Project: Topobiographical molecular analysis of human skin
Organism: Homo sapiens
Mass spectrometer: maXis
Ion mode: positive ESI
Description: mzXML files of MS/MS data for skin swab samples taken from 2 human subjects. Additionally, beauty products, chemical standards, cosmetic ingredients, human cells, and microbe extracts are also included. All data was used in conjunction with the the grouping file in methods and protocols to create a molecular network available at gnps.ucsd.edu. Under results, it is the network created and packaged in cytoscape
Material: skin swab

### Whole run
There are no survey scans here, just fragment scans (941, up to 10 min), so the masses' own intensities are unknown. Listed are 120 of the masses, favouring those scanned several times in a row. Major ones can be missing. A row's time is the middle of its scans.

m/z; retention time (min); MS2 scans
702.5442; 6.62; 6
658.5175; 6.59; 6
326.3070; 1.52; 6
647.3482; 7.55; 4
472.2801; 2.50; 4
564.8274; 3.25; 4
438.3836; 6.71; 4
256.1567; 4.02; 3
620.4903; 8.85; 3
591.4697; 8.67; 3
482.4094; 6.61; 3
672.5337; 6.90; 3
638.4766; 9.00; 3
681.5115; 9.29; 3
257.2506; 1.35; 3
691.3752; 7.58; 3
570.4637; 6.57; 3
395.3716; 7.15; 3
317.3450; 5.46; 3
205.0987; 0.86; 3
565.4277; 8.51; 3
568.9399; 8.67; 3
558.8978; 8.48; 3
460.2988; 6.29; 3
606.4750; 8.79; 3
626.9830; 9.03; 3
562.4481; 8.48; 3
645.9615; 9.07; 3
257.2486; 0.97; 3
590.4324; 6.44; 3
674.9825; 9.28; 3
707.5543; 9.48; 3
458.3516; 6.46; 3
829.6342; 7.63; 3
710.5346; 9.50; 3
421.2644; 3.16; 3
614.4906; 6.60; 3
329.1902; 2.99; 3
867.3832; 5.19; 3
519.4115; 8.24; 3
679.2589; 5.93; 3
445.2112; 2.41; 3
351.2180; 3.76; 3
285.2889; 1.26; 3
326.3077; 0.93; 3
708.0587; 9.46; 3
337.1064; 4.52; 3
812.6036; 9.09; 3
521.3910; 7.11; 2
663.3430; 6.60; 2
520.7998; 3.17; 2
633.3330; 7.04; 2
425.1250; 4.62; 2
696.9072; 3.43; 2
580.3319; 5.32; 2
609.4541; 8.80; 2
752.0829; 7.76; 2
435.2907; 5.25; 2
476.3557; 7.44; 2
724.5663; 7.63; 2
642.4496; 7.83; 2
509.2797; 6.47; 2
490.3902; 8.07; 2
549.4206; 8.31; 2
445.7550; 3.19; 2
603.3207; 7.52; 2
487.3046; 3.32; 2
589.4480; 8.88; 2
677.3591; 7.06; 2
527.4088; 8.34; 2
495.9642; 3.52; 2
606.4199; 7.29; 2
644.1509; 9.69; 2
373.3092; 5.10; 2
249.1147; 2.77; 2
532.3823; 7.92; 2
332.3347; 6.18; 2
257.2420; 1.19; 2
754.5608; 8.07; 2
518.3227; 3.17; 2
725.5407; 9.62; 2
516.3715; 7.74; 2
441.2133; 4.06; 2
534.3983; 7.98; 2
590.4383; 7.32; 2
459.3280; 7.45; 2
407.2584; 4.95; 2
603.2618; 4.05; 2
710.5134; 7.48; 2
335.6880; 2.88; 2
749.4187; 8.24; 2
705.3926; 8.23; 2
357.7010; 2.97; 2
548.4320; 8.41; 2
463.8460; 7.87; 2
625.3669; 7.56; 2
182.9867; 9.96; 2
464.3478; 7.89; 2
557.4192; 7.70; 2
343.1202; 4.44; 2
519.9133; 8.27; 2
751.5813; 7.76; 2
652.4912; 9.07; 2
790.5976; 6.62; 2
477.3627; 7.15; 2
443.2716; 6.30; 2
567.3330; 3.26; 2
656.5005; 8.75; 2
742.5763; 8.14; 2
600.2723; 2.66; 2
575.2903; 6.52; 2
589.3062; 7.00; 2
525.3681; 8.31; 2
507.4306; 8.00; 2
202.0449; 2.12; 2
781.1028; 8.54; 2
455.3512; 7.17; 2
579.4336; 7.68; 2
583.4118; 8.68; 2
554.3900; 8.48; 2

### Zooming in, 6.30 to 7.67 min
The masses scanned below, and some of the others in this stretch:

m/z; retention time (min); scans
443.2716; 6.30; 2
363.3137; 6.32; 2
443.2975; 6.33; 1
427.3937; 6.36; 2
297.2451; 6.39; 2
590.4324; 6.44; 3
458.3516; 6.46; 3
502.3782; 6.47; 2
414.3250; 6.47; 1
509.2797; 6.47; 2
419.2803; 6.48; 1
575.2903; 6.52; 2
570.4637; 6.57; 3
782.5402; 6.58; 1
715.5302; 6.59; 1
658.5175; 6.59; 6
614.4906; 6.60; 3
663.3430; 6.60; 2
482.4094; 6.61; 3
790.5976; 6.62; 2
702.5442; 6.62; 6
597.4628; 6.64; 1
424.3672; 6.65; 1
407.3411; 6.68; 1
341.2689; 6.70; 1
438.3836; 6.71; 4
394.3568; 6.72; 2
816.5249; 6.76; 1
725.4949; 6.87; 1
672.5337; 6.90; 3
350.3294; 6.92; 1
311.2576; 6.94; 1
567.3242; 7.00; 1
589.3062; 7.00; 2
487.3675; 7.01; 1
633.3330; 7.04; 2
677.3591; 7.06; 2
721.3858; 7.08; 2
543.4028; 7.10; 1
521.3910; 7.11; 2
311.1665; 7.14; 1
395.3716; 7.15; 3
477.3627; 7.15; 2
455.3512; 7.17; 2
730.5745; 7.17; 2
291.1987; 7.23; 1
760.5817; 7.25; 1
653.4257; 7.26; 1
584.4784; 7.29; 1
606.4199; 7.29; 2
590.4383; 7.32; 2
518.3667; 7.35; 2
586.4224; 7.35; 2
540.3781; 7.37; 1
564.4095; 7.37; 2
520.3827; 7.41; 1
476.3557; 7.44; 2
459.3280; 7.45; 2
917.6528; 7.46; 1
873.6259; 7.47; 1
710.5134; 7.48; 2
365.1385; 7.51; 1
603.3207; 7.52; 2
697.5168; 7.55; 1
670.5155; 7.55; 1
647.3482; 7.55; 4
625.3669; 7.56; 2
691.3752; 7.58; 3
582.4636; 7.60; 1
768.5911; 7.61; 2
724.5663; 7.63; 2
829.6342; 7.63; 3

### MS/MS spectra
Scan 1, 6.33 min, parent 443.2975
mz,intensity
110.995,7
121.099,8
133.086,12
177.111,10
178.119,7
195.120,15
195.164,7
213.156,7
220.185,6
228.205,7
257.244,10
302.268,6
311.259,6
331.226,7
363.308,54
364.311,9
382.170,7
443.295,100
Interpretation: Likely formula C22H44O7 ([M+Na]+, ion C22H44NaO7+). Likely class: Fatty Acyls. This ion alone may not settle the call.
Peak formulas, by exact mass: m/z 443.295 C22H44NaO7+ (precursor) | m/z 363.308 C20H43O5+ (loss of C2HNaO2) | m/z 311.259 C19H35O3+ | m/z 257.244 C16H33O2+ | m/z 195.120 C8H19O5+ | m/z 177.111 C8H17O4+ | m/z 133.086 C6H13O3+

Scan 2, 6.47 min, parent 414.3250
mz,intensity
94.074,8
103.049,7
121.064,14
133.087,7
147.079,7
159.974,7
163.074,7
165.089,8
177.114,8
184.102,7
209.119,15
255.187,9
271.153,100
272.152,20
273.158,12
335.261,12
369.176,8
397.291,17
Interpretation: Likely formula C23H40O5 ([M+NH4]+, ion C23H44NO5+). A better scan would help confirm this.
Chance of each structure for C23H40O5 [M+NH4]+: CCCCCCC(C)(C)c1ccc(OCCOCCOCCOCCO)cc1 35% | nonoxynol 4, CCCCCCCCCc1ccc(OCCOCCOCCOCCO)cc1 8% | other 57%
Peak formulas, by exact mass: m/z 397.291 C23H41O5+ (loss of NH3) | m/z 271.153 C14H23O5+ | m/z 165.089 C10H13O2+ | m/z 163.074 C10H11O2+ | m/z 147.079 C10H11O+ | m/z 121.064 C8H9O+

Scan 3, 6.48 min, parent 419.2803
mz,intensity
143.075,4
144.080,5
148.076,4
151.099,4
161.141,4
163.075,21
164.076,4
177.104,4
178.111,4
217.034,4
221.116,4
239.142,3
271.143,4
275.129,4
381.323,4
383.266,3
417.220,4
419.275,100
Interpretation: Elutes with scan 2, and the two masses fit one molecule, C23H40O5, as [M+NH4]+ there and [M+Na]+ here. That would make the ion C23H40NaO5+.

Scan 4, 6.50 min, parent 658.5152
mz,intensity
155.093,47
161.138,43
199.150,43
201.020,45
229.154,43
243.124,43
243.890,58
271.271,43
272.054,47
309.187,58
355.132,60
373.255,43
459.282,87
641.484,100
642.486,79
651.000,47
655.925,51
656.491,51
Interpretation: Ion formula probably C33H72NO11+. A better scan would help confirm this.

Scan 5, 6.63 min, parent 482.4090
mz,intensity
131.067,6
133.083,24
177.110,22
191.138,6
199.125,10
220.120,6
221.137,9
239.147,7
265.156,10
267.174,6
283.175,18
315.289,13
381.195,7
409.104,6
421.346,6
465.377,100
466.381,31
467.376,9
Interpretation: Likely formula C25H52O7 ([M+NH4]+, ion C25H56NO7+). Likely class: Organooxygen compounds. A better scan would help confirm this.
Chance of each structure for C25H52O7 [M+NH4]+: CCCCCCCCCCCCCOCCOCCOCCOCCOCCOCCO 27% | CC(C)CCCCCCCCCCOCCOCCOCCOCCOCCOCCO 12% | other 61%
Peak formulas, by exact mass: m/z 465.377 C25H53O7+ (loss of NH3) | m/z 421.346 C23H49O6+ (loss of C2H7NO) | m/z 283.175 C12H27O7+ | m/z 239.147 C10H23O6+

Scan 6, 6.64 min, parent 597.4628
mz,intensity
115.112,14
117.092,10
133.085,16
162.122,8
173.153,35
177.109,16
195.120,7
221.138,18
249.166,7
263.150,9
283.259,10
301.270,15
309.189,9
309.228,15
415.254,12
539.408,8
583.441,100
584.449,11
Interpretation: Ion formula probably C31H65O10+. A better scan would help confirm this.
Peak formulas, by exact mass: m/z 583.441 C30H63O10+ (loss of CH2) | m/z 539.408 C28H59O9+ (loss of C3H6O) | m/z 415.254 C18H39O10+ | m/z 309.228 C15H33O6+ | m/z 309.189 C14H29O7+ | m/z 301.270 C18H37O3+ | m/z 283.259 C18H35O2+ | m/z 263.150 C12H23O6+ | m/z 249.166 C12H25O5+ | m/z 221.138 C10H21O5+ | m/z 195.120 C8H19O5+ | m/z 177.109 C8H17O4+ | m/z 173.153 C10H21O2+ | m/z 133.085 C6H13O3+ | m/z 117.092 C6H13O2+ | m/z 115.112 C7H15O+

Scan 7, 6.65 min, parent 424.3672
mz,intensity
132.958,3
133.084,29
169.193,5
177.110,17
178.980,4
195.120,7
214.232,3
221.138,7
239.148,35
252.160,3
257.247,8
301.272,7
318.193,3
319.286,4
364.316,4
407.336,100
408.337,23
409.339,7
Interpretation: Tentatively Laureth-5, CCCCCCCCCCCCOCCOCCOCCOCCOCCO or a related isomer (C22H46O6, [M+NH4]+).
Peak formulas, by exact mass: m/z 407.336 C22H47O6+ (loss of NH3) | m/z 239.148 C10H23O6+ | m/z 195.120 C8H19O5+ | m/z 169.193 C12H25+

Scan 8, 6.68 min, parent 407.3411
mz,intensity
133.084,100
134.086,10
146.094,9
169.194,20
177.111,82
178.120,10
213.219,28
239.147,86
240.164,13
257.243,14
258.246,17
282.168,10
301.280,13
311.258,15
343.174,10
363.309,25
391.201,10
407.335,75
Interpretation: Appears at about the same time as scan 7, and together they fit one molecule, C22H46O6, as [M+NH4]+ there and [M+H]+ here. Tentatively Laureth-5, CCCCCCCCCCCCOCCOCCOCCOCCOCCO or a related isomer (C22H46O6, [M+H]+). Likely class: Organooxygen compounds.
Peak formulas, by exact mass: m/z 407.335 C22H47O6+ (precursor) | m/z 363.309 C20H43O5+ (loss of C2H4O) | m/z 311.258 C19H35O3+ | m/z 257.243 C16H33O2+ | m/z 239.147 C10H23O6+ | m/z 213.219 C14H29O+ | m/z 169.194 C12H25+

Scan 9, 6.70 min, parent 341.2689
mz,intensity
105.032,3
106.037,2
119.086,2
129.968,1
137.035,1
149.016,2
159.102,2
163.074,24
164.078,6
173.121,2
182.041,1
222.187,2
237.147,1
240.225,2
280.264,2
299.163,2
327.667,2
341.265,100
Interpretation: Ion formula probably C20H37O4+. This ion alone may not settle the call.
Peak formulas, by exact mass: m/z 341.265 C20H37O4+ (precursor) | m/z 163.074 C10H11O2+ | m/z 159.102 C8H15O3+ | m/z 119.086 C9H11+ | m/z 105.032 C7H5O+

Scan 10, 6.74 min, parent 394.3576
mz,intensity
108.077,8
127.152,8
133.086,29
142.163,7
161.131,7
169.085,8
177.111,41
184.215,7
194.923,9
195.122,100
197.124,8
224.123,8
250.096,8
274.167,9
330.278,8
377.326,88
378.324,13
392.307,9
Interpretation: Likely formula C21H44O5 ([M+NH4]+, ion C21H48NO5+).
Chance of each structure for C21H44O5 [M+NH4]+: 2-[2-[2-(2-tridecoxyethoxy)ethoxy]ethoxy]ethanol, CCCCCCCCCCCCCOCCOCCOCCOCCO 10% | other 90%
Peak formulas, by exact mass: m/z 377.326 C21H45O5+ (loss of NH3) | m/z 195.122 C8H19O5+ | m/z 161.131 C12H17+

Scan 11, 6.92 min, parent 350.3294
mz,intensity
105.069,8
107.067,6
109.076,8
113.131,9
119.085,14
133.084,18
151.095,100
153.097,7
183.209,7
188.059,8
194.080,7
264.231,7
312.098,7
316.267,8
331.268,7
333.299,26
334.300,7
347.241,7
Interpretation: Likely formula C19H40O4 ([M+NH4]+, ion C19H44NO4+). A better scan would help confirm this.
Peak formulas, by exact mass: m/z 333.299 C19H41O4+ (loss of NH3) | m/z 183.209 C13H27+ | m/z 151.095 C6H15O4+ | m/z 119.085 C9H11+ | m/z 113.131 C8H17+ | m/z 105.069 C8H9+

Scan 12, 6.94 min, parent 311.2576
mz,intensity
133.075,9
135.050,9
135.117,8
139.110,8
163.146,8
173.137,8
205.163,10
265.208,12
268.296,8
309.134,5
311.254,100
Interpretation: Ion formula probably C19H35O3+. A better scan would help confirm this.

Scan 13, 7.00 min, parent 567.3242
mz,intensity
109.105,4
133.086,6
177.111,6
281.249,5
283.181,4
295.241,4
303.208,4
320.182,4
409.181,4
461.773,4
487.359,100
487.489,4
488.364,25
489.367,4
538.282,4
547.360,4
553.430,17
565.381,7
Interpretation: Tentatively CCCCCCCCCCCCCOCCOCCOCCOCCOCCOCCOS(=O)(=O)O or a related isomer (C25H52O10S, [M+Na]+). Likely class: Organic sulfuric acids and derivatives.
Peak formulas, by exact mass: m/z 487.359 C25H52NaO7+ (loss of SO3) | m/z 281.249 C18H33O2+ | m/z 177.111 C8H17O4+ | m/z 133.086 C6H13O3+

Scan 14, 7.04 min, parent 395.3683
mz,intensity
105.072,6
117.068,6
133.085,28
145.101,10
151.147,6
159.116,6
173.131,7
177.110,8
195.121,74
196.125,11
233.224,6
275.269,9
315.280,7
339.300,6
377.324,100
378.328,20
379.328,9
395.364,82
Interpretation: Ion formula probably C29H47+. A better scan would help confirm this. Much of the strong signal is not assigned to this ion.

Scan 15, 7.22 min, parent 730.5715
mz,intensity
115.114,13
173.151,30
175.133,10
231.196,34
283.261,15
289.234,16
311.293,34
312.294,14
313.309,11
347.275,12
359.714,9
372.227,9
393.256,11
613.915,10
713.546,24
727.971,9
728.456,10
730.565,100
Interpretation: Ion formula probably C37H80NO12+. This ion alone may not settle the call.

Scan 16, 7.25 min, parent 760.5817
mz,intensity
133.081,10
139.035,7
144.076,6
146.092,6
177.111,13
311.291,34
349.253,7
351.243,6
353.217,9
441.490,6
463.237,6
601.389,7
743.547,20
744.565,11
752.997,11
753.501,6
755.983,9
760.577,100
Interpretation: Ion formula probably C38H82NO13+. A better scan would help confirm this.

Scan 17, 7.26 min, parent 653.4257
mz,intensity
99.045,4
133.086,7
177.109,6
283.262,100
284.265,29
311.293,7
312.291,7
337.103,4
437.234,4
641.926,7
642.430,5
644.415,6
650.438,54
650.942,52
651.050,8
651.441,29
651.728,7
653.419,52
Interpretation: Ion formula probably C36H61O10+.

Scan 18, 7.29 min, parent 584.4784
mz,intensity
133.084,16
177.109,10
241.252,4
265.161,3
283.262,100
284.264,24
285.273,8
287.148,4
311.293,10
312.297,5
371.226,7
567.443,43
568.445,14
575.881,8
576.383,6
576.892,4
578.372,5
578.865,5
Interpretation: Tentatively CCCCCCCCCCCCCCOCCOCCOCCOCCOCCOCCOCCOCCO or a related isomer (C30H62O9, [M+NH4]+). A better scan would help confirm this.
Peak formulas, by exact mass: m/z 567.443 C30H63O9+ (loss of NH3) | m/z 371.226 C16H35O9+ | m/z 311.293 C20H39O2+ | m/z 283.262 C18H35O2+ | m/z 177.109 C8H17O4+ | m/z 133.084 C6H13O3+

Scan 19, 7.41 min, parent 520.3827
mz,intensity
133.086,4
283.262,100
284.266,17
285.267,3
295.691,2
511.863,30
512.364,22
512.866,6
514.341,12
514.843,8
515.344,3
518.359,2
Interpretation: Ion formula probably C25H55NNaO8+. This ion alone may not settle the call.
Peak formulas, by exact mass: m/z 283.262 C18H35O2+

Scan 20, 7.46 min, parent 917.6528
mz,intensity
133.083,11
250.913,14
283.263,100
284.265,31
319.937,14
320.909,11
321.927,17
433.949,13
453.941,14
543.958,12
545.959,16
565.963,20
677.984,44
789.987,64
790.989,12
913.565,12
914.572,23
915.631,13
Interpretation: Ion formula probably C50H94O12P+. This ion alone may not settle the call. Much of the strong signal is not assigned to this ion.

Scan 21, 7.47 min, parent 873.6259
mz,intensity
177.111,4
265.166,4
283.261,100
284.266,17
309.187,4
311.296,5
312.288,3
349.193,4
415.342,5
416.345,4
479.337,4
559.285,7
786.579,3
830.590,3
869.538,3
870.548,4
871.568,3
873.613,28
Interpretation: Ion formula probably C48H90O11P+. This ion alone may not settle the call.
Peak formulas, by exact mass: m/z 873.613 C48H90O11P+ (precursor) | m/z 311.296 C20H39O2+ | m/z 283.261 C18H35O2+ | m/z 265.166 C12H25O6+

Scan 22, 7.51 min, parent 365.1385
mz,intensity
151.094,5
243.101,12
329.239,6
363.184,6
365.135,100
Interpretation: [M+Na]+ of C20H22O5; best candidate, uncertain: Di(propylene glycol) dibenzoate, CC(COCC(C)OC(=O)c1ccccc1)OC(=O)c1ccccc1. Likely class: Benzene and substituted derivatives. This ion alone may not settle the call.
Peak formulas, by exact mass: m/z 365.135 C20H22NaO5+ (precursor) | m/z 243.101 C15H15O3+ | m/z 151.094 C6H15O4+

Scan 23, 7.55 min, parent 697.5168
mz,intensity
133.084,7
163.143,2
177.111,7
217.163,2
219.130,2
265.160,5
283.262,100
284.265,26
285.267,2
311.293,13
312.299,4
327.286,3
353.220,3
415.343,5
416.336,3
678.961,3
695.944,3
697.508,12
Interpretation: Tentatively CCCCCCCCCCCCCCCC(=O)OCCOCCOCCOCCOCCOCCOCCOCCOCCOCCO or a related isomer (C36H72O12, [M+H]+).
Peak formulas, by exact mass: m/z 697.508 C36H73O12+ (precursor) | m/z 415.343 C24H47O5+ | m/z 311.293 C20H39O2+ | m/z 283.262 C18H35O2+ | m/z 177.111 C8H17O4+ | m/z 133.084 C6H13O3+

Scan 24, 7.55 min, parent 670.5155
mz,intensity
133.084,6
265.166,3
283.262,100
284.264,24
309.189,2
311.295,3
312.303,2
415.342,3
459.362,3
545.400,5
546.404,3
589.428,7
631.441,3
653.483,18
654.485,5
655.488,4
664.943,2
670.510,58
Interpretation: Ion formula probably C34H72NO11+. A better scan would help confirm this.
Chance of each structure for C34H68O11 [M+NH4]+: CCCCCCCCCCCCCCCC(=O)OCCOCCOCCOCCOCCOCCOCCOCCOCCO 43% | other 57%
Peak formulas, by exact mass: m/z 670.510 C34H72NO11+ (precursor) | m/z 653.483 C34H69O11+ (loss of NH3) | m/z 589.428 C32H61O9+ | m/z 283.262 C18H35O2+ | m/z 133.084 C6H13O3+

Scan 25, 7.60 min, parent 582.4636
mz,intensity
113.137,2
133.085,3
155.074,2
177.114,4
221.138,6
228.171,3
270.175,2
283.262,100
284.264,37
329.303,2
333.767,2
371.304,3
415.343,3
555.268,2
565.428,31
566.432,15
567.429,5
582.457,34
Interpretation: Likely CCCCCCCCCCCCCCCC(=O)OCCOCCOCCOCCOCCOCCOCCO or a close isomer (C30H60O9, [M+NH4]+). Likely class: Fatty Acyls.
Peak formulas, by exact mass: m/z 582.457 C30H64NO9+ (precursor) | m/z 565.428 C30H61O9+ (loss of NH3) | m/z 283.262 C18H35O2+ | m/z 221.138 C10H21O5+

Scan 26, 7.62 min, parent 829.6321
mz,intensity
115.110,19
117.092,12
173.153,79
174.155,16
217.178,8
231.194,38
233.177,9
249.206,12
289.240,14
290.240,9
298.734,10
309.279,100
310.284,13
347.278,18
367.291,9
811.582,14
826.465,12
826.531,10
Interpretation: Likely formula C43H88O14 ([M+H]+, ion C43H89O14+). Likely class: Organooxygen compounds. A better scan would help confirm this.
Chance of each structure for C43H88O14 [M+H]+: CCCCOC(C)COC(C)COC(C)COC(C)COC(C)COC(C)COC(C)COC(C)COC(C)COC(C)COC(C)COC(C)COC(C)CO 15% | CCCCOCC(C)OCC(C)OCC(C)OCC(C)OCC(C)OCC(C)OCC(C)OCC(C)OCC(C)OCC(C)OCC(C)OCC(C)OCC(C)O (in silico) 6% | CCCCOCCCOCCCOCCCOCCCOCCCOCCCOCCCOCCCOCCCOCCCOCCCOCCCOCCCO 4% | other 75%
Peak formulas, by exact mass: m/z 347.278 C19H39O5+ | m/z 309.279 C20H37O2+ | m/z 249.206 C13H29O4+ | m/z 231.194 C13H27O3+ | m/z 217.178 C12H25O3+ | m/z 173.153 C10H21O2+ | m/z 117.092 C6H13O2+ | m/z 115.110 C7H15O+

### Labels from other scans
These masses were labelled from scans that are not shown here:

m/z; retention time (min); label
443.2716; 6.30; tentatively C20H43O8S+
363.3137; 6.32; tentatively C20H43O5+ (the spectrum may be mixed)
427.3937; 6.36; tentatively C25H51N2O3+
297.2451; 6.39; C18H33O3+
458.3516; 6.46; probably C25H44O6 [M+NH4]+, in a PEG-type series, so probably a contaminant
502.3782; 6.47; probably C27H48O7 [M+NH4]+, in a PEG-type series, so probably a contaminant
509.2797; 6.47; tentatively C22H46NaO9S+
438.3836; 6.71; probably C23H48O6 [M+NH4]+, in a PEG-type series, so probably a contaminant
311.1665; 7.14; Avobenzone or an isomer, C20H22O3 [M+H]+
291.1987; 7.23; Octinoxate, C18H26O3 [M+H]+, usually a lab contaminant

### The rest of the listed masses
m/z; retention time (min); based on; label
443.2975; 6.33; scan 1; probably C22H44O7 [M+Na]+
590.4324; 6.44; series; probably an ethoxylated polymer, in a series with steps of C2H4O
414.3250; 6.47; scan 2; probably C23H40O5 [M+NH4]+, in a PEG-type series, so probably a contaminant
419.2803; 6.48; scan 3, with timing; probably [M+Na]+ of the molecule that gives 414.3250 (C23H40O5), in a PEG-type series, so probably a contaminant
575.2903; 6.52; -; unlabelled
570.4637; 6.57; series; probably an ethoxylated polymer, in a series with steps of C2H4O
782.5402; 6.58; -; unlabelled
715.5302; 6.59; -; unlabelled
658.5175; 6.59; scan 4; tentatively C33H72NO11+, in a PEG-type series, so probably a contaminant
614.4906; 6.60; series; probably an ethoxylated polymer, in a series with steps of C2H4O
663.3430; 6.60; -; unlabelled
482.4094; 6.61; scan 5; probably C25H52O7 [M+NH4]+, in a PEG-type series, so probably a contaminant
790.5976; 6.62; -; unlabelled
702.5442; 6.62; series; probably an ethoxylated polymer, in a series with steps of C2H4O
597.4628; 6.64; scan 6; tentatively C31H65O10+
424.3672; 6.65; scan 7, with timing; probably [M+NH4]+ of the molecule that gives 407.3411 (tentatively Laureth-5 or an isomer), usually a lab contaminant
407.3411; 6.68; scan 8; tentatively Laureth-5 or an isomer, C22H46O6 [M+H]+, usually a lab contaminant
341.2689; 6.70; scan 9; tentatively C20H37O4+
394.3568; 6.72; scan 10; probably C21H44O5 [M+NH4]+, in a PEG-type series, so probably a contaminant
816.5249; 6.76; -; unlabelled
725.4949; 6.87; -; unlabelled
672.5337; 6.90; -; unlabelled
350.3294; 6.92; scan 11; probably C19H40O4 [M+NH4]+, in a PEG-type series, so probably a contaminant
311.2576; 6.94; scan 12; tentatively C19H35O3+
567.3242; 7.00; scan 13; tentatively CCCCCCCCCCCCCOCCOCCOCCOCCOCCOCCOS(=O)(=O)O or an isomer, C25H52O10S [M+Na]+, usually a lab contaminant
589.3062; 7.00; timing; probably [M+2Na-H]+ of the molecule that gives 567.3242 (tentatively CCCCCCCCCCCCCOCCOCCOCCOCCOCCOCCOS(=O)(=O)O or an isomer), usually a lab contaminant
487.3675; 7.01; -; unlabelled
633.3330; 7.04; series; probably an ethoxylated polymer, in a series with steps of C2H4O
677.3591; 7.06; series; probably an ethoxylated polymer, in a series with steps of C2H4O
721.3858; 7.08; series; probably an ethoxylated polymer, in a series with steps of C2H4O
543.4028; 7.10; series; probably an ethoxylated polymer, in a series with steps of C2H4O
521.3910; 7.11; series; probably an ethoxylated polymer, in a series with steps of C2H4O
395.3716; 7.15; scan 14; tentatively C29H47+ (the spectrum may be mixed)
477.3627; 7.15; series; probably an ethoxylated polymer, in a series with steps of C2H4O
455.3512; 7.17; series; probably an ethoxylated polymer, in a series with steps of C2H4O
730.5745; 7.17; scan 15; tentatively C37H80NO12+
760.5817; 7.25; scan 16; tentatively C38H82NO13+
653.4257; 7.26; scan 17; tentatively C36H61O10+
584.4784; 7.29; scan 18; tentatively CCCCCCCCCCCCCCOCCOCCOCCOCCOCCOCCOCCOCCO or an isomer, C30H62O9 [M+NH4]+, usually a lab contaminant
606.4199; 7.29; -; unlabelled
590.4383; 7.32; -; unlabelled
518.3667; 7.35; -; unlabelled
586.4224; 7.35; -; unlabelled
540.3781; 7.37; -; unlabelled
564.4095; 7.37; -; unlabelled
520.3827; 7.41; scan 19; tentatively C25H55NNaO8+
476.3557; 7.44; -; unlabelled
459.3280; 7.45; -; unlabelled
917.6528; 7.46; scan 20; tentatively C50H94O12P+ (the spectrum may be mixed)
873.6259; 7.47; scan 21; tentatively C48H90O11P+
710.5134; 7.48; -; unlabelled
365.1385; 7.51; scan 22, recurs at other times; tentatively Di(propylene glycol) dibenzoate, C20H22O5 [M+Na]+, usually a lab contaminant (perhaps background, or a peak's tail)
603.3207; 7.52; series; probably an ethoxylated polymer, in a series with steps of C2H4O
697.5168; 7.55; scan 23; tentatively CCCCCCCCCCCCCCCC(=O)OCCOCCOCCOCCOCCOCCOCCOCCOCCOCCO or an isomer, C36H72O12 [M+H]+, usually a lab contaminant
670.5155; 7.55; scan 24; tentatively C34H72NO11+, in a PEG-type series, so probably a contaminant
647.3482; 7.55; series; probably an ethoxylated polymer, in a series with steps of C2H4O
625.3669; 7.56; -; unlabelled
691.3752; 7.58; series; probably an ethoxylated polymer, in a series with steps of C2H4O
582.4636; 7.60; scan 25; likely CCCCCCCCCCCCCCCC(=O)OCCOCCOCCOCCOCCOCCOCCO or an isomer, C30H60O9 [M+NH4]+, usually a lab contaminant
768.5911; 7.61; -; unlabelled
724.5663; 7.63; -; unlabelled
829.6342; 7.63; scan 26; probably C43H88O14 [M+H]+

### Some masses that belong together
- At 6.47 min, 2 masses probably come from one molecule, C23H40O5, in a PEG-type series, so probably a contaminant: 414.3250 [M+NH4]+ and 419.2803 [M+Na]+.
- At 6.68 min, 2 masses probably come from one molecule, tentatively Laureth-5 or an isomer (C22H46O6), usually a lab contaminant: 407.3411 [M+H]+ and 424.3672 [M+NH4]+.
- At 7.00 min, 2 masses probably come from one molecule, tentatively CCCCCCCCCCCCCOCCOCCOCCOCCOCCOCCOS(=O)(=O)O or an isomer (C25H52O10S), usually a lab contaminant: 567.3242 [M+Na]+ and 589.3062 [M+2Na-H]+.